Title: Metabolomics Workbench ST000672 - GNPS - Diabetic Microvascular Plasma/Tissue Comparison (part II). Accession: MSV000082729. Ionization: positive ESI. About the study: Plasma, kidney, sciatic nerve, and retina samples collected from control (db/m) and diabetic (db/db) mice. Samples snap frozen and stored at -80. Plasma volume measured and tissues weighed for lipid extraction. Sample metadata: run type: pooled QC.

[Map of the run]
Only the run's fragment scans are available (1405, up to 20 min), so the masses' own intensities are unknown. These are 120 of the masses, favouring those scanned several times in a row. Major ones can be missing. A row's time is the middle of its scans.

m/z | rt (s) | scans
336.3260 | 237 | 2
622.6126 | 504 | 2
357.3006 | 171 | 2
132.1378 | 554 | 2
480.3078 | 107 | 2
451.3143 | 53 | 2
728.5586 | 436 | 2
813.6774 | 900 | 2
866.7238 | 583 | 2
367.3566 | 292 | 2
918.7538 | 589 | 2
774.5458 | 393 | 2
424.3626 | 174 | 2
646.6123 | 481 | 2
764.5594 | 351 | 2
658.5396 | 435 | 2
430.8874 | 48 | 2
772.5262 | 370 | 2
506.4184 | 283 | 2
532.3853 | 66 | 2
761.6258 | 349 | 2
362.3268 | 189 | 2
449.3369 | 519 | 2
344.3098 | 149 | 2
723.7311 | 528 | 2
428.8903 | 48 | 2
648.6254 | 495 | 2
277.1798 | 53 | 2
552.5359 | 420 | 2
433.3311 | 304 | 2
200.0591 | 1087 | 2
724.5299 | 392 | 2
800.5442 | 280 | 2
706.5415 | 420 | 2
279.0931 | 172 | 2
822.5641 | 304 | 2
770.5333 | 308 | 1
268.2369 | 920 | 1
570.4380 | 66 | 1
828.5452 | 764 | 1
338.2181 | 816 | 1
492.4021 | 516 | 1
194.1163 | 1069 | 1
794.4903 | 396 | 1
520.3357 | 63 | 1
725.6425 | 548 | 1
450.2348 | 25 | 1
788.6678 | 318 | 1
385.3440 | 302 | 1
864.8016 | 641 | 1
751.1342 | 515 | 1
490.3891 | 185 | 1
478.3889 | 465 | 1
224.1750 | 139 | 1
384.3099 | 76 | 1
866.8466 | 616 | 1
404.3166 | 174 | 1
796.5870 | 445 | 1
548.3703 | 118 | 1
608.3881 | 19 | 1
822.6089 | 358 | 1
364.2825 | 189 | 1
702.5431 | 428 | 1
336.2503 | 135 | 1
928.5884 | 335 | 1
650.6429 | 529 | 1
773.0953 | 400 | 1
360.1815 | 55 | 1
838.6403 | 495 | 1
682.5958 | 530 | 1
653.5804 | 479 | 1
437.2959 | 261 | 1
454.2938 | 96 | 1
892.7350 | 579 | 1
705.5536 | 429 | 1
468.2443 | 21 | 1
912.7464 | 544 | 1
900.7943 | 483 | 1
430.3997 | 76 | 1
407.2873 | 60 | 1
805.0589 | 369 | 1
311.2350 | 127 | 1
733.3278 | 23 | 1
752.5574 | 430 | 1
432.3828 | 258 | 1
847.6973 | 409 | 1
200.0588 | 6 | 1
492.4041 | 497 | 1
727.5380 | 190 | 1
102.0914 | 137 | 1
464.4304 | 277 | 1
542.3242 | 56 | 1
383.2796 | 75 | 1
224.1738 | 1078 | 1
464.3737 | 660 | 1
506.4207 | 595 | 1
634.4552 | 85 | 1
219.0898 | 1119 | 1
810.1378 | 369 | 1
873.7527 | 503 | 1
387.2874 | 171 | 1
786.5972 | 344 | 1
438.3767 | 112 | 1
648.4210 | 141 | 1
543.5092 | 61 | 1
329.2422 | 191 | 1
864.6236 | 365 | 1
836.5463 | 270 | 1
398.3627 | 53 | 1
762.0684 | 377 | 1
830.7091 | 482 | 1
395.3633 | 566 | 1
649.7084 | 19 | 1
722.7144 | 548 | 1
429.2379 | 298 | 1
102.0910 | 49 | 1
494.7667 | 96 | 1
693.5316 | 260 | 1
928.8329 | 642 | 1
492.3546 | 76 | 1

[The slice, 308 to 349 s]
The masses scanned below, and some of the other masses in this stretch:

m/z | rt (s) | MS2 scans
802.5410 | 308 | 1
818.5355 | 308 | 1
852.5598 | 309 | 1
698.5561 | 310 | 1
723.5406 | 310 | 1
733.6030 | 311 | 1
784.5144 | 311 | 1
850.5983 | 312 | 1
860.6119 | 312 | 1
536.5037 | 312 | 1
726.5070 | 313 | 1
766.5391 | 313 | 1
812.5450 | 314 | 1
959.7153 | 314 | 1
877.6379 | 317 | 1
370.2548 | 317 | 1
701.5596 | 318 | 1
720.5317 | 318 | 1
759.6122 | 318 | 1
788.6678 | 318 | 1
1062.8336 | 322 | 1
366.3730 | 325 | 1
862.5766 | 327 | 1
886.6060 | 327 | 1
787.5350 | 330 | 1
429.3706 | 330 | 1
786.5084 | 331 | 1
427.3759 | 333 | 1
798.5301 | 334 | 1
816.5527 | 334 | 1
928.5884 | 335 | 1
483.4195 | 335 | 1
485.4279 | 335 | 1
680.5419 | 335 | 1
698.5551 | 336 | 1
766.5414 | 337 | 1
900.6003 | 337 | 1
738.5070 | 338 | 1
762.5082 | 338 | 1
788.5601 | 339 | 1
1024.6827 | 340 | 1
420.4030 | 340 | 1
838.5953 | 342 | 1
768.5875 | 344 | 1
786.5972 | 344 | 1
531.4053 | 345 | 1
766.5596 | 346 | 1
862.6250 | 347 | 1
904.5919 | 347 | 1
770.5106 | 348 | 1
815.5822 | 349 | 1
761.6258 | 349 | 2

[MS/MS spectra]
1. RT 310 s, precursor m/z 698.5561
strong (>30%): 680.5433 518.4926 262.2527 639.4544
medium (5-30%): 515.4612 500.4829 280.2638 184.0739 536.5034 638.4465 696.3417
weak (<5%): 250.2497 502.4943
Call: Tentatively the lipid HexCer 34:2;O2 (C40H75NO8, [M+H]+). Estimated probability 0.51.
Annotated peaks:
  262.2527 C18H32N+
  280.2638 C18H34NO+
  500.4829 C34H62NO+ (loss of C6H14O7)
  518.4926 C34H64NO2+ (loss of C6H12O6)
  536.5034 C34H66NO3+ (loss of C6H10O5)
  680.5433 C40H74NO7+ (loss of H2O)

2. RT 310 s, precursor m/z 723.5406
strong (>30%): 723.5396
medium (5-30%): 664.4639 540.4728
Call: Tentative composition C39H77N2NaO6P+.

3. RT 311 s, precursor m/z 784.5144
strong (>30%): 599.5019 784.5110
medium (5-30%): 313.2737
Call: phosphatidylserine; PS 36:4; C42H74NO10P; [M+H]+.
Annotated peaks:
  313.2737 C19H37O3+
  599.5019 C39H67O4+ (loss of C3H8NO6P)
  784.5110 precursor

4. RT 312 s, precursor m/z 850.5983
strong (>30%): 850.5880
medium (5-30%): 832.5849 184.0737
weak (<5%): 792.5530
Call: Probably PC 40:6;O, C48H84NO9P, as [M+H]+. Estimated probability 0.81.
Annotated peaks:
  184.0737 C5H15NO4P+
  792.5530 C45H79NO8P+ (loss of C3H6O)
  832.5849 C48H83NO8P+ (loss of H2O)
  850.5880 precursor

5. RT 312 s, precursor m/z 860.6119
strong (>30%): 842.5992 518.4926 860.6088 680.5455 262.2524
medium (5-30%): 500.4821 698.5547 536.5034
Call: Tentatively the lipid Hex2Cer 34:2;O2 (C46H85NO13, [M+H]+). Estimated probability 0.81.
Annotated peaks:
  262.2524 C18H32N+
  500.4821 C34H62NO+
  518.4926 C34H64NO2+
  536.5034 C34H66NO3+
  680.5455 C40H74NO7+ (loss of C6H12O6)
  698.5547 C40H76NO8+ (loss of C6H10O5)
  842.5992 C46H84NO12+ (loss of H2O)
  860.6088 precursor

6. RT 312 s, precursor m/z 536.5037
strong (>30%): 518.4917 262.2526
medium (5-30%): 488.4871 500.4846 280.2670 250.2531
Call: Likely formula C34H65NO3 ([M+H]+, ion C34H66NO3+). Estimated probability 1.00. Likely class: Sphingolipids.
Annotated peaks:
  250.2531 C17H32N+
  262.2526 C18H32N+
  500.4846 C34H62NO+ (loss of 2 H2O)
  518.4917 C34H64NO2+ (loss of H2O)

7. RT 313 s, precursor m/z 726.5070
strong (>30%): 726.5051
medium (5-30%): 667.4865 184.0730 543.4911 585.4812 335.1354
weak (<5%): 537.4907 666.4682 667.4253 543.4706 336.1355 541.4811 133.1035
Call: Ion formula C40H73NO8P+; adduct and structure open. Estimated probability 1.00. Likely class: Glycerophospholipids.
Annotated peaks:
  184.0730 C5H15NO4P+
  336.1355 C17H23NO4P+
  541.4811 C33H65O5+ (loss of C7H8NO3P)
  543.4911 C33H68O3P+ (loss of C7H5NO5)
  726.5051 precursor

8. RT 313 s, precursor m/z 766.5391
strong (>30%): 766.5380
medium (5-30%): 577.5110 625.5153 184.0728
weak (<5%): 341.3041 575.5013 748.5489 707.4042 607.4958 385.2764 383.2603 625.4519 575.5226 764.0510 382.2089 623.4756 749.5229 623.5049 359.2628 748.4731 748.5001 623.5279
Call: Tentative composition C43H77NO8P+. Estimated probability 0.80. Likely class: Glycerophospholipids.
Annotated peaks:
  184.0728 C5H15NO4P+
  341.3041 C21H41O3+
  575.5013 C37H67O4+ (loss of C6H10NO4P)
  766.5380 precursor

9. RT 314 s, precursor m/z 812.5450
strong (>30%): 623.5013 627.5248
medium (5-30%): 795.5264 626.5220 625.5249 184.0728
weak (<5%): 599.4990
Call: Lipid: PG 38:6 (C44H75O10P, [M+NH4]+).

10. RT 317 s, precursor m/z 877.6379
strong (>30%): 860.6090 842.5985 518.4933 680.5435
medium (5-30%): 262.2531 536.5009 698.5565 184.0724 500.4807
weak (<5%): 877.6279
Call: Comes out with scan 5, and together they fit one molecule, C46H85NO13, as [M+H]+ there and [M+NH4]+ here. That would make the ion C46H89N2O13+.
Annotated peaks:
  262.2531 C18H32N+
  518.4933 C34H64NO2+
  536.5009 C34H66NO3+
  698.5565 C40H76NO8+ (loss of C6H13NO5)
  842.5985 C46H84NO12+ (loss of H2O + NH3)
  860.6090 C46H86NO13+ (loss of NH3)
  877.6279 precursor

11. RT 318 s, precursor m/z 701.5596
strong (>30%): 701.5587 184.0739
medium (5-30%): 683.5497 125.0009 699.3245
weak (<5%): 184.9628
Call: Level 3: SM 34:2;O2 | C39H77N2O6P | [M+H]+. Sum composition; the individual chains are not resolved.
Annotated peaks:
  184.0739 C5H15NO4P+
  683.5497 C39H76N2O5P+ (loss of H2O)
  701.5587 precursor

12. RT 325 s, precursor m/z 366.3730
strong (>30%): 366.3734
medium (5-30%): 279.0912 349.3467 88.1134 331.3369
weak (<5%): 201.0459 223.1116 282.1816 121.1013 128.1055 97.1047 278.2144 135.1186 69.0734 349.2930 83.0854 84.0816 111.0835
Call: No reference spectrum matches. No formula scored well. Losses from the precursor: NH3 to 349.3467, H2O + NH3 to 331.3369. Small ions: 121.1013 C9H13+.

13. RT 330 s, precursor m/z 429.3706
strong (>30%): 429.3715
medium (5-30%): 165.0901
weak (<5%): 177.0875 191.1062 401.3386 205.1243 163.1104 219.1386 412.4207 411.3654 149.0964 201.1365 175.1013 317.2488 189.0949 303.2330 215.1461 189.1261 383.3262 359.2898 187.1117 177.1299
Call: Ion formula C29H49O2+; adduct and structure open. This scan alone may not settle the call.

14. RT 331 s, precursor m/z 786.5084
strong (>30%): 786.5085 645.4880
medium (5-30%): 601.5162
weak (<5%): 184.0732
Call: Fragments are those of a phosphatidylethanolamine. Mass fits PE 40:9, C45H72NO8P, as [M+H]+.
Annotated peaks:
  601.5162 C39H69O4+ (loss of C6H4NO4P)
  645.4880 C43H65O4+ (loss of C2H8NO4P)
  786.5085 precursor

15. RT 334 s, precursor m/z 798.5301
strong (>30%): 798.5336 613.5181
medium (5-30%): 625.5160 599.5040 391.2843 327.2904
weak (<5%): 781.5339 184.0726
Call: Level 3: PS 37:4 | C43H76NO10P | [M+H]+.
Annotated peaks:
  327.2904 C20H39O3+
  391.2843 C24H39O4+
  599.5040 C39H67O4+ (loss of C4H10NO6P)
  613.5181 C40H69O4+ (loss of C3H8NO6P)
  798.5336 precursor

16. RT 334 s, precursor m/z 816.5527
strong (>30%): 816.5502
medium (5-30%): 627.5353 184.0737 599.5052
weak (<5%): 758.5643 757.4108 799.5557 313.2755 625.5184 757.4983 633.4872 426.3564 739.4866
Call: Precursor ion composition C47H79NO8P+; no structure assigned.
Annotated peaks:
  184.0737 C5H15NO4P+
  313.2755 C19H37O3+
  426.3564 C25H48NO4+
  599.5052 C39H67O4+
  627.5353 C41H71O4+ (loss of C6H8NO4P)
  758.5643 C46H79O6P+•
  816.5502 precursor

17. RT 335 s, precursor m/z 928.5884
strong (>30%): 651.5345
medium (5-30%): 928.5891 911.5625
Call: Tentatively the lipid PI 40:6 (C49H83O13P, [M+NH4]+). Estimated probability 0.58.
Annotated peaks:
  911.5625 C49H84O13P+ (loss of NH3)
  928.5891 precursor

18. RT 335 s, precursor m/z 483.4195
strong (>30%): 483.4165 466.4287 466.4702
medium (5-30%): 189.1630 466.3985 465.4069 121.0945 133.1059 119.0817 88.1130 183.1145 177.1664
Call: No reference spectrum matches. No formula scored well. Losses from the precursor: H2O to 465.4069. Small ions: 119.0817 C4H11N2O2+, 88.1130 C5H14N+.

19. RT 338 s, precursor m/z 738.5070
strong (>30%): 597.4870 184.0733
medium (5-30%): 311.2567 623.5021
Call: Ion formula C41H73NO8P+; adduct and structure open. Estimated probability 0.99. Likely class: Glycerophospholipids.
Annotated peaks:
  184.0733 C5H15NO4P+
  311.2567 C19H35O3+
  597.4870 C39H65O4+ (loss of C2H8NO4P)

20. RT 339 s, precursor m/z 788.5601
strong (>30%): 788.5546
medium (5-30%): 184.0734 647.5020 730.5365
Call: Lipid: PC O-38:8 (C46H78NO7P, [M+H]+).
Annotated peaks:
  184.0734 C5H15NO4P+
  788.5546 precursor

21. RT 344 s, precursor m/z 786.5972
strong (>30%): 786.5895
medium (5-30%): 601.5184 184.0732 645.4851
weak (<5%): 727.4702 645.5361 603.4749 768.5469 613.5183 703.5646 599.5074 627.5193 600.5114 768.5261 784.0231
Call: phosphatidylcholine; PC 36:2; C44H84NO8P; [M+H]+.
Annotated peaks:
  184.0732 C5H15NO4P+
  600.5114 C35H71NO4P+ (loss of C9H14O4)
  601.5184 C39H69O4+
  603.4749 C34H68O6P+ (loss of C10H17NO2)
  645.4851 C36H70O7P+ (loss of C8H15NO)
  645.5361 C41H74O3P+
  703.5646 C40H80O7P+ (loss of C4H5NO)

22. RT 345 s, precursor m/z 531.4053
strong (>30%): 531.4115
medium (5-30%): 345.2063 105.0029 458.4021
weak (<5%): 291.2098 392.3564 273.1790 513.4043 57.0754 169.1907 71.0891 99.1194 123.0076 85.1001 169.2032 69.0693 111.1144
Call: Tentative composition C30H59O5S+. This scan alone may not settle the call.

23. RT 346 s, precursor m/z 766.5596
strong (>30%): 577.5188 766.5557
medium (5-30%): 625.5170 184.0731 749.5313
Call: Fragments are those of a phosphatidylglycerol (or its isomer BMP). Mass fits PG 34:1, C40H77O10P, as [M+NH4]+.
Annotated peaks:
  577.5188 C37H69O4+
  625.5170 C34H74O7P+ (loss of C6H7NO3)
  749.5313 C40H78O10P+ (loss of NH3)
  766.5557 precursor

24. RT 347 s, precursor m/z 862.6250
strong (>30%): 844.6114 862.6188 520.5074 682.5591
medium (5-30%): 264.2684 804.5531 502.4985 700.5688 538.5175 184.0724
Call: Ion C46H88NO13+; neutral C46H87NO13, RDBE 4; structure open.
Annotated peaks:
  264.2684 C18H34N+
  502.4985 C34H64NO+
  520.5074 C34H66NO2+
  538.5175 C34H68NO3+
  682.5591 C40H76NO7+ (loss of C6H12O6)
  700.5688 C40H78NO8+ (loss of C6H10O5)
  844.6114 C46H86NO12+ (loss of H2O)
  862.6188 precursor

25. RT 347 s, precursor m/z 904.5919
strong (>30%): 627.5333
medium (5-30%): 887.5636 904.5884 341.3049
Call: Likely formula C47H83O13P ([M+NH4]+, ion C47H87NO13P+). Estimated probability 0.99. Likely class: Glycerophospholipids.
Annotated peaks:
  341.3049 C21H41O3+
  627.5333 C41H71O4+
  887.5636 C47H84O13P+ (loss of NH3)
  904.5884 precursor

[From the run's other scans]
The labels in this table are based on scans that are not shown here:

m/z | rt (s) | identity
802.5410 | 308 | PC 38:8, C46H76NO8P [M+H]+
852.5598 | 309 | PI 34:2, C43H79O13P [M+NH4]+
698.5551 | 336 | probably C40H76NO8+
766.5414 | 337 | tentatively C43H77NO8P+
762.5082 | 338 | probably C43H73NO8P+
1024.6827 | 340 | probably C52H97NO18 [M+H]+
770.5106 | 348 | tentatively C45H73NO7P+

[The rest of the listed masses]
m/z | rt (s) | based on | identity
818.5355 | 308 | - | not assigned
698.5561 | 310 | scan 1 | tentatively HexCer 34:2;O2, C40H75NO8 [M+H]+
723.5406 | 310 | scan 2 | tentatively C39H77N2NaO6P+
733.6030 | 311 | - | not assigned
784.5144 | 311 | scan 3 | PS 36:4, C42H74NO10P [M+H]+
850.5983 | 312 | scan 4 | likely PC 40:6;O, C48H84NO9P [M+H]+
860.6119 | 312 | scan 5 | tentatively Hex2Cer 34:2;O2, C46H85NO13 [M+H]+
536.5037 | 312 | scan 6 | probably C34H65NO3 [M+H]+
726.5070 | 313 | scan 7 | C40H73NO8P+
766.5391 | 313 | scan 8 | tentatively C43H77NO8P+
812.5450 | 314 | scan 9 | PG 38:6 or its isomer BMP, C44H75O10P [M+NH4]+
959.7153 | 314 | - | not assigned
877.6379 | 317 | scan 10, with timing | probably [M+NH4]+ of the molecule that gives 860.6119 (tentatively Hex2Cer 34:2;O2)
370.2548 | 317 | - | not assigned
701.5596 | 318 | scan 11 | SM 34:2;O2, C39H77N2O6P [M+H]+
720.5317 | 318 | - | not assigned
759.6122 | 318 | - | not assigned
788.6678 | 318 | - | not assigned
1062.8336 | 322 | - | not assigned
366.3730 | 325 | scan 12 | not assigned
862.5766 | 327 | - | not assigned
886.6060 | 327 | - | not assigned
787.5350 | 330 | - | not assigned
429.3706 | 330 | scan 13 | probably C29H49O2+
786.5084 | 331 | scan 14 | PE 40:9, C45H72NO8P [M+H]+
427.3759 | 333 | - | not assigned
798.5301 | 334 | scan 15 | PS 37:4, C43H76NO10P [M+H]+
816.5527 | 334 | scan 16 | C47H79NO8P+
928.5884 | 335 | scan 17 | tentatively PI 40:6, C49H83O13P [M+NH4]+
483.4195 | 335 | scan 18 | not assigned
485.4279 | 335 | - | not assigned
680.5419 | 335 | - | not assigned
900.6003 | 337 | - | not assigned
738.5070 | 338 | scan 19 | C41H73NO8P+
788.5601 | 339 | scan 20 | PC O-38:8, C46H78NO7P [M+H]+
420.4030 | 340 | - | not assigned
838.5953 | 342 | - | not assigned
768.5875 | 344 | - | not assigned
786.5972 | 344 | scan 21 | PC 36:2, C44H84NO8P [M+H]+
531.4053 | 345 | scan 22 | tentatively C30H59O5S+
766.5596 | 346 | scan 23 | PG 34:1 or its isomer BMP, C40H77O10P [M+NH4]+
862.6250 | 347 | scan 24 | C46H88NO13+
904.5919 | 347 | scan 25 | probably C47H83O13P [M+NH4]+
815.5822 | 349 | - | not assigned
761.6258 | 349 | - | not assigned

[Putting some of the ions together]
- At 312 s, 2 masses probably come from one molecule, tentatively Hex2Cer 34:2;O2 (C46H85NO13): 860.6119 [M+H]+ and 877.6379 [M+NH4]+.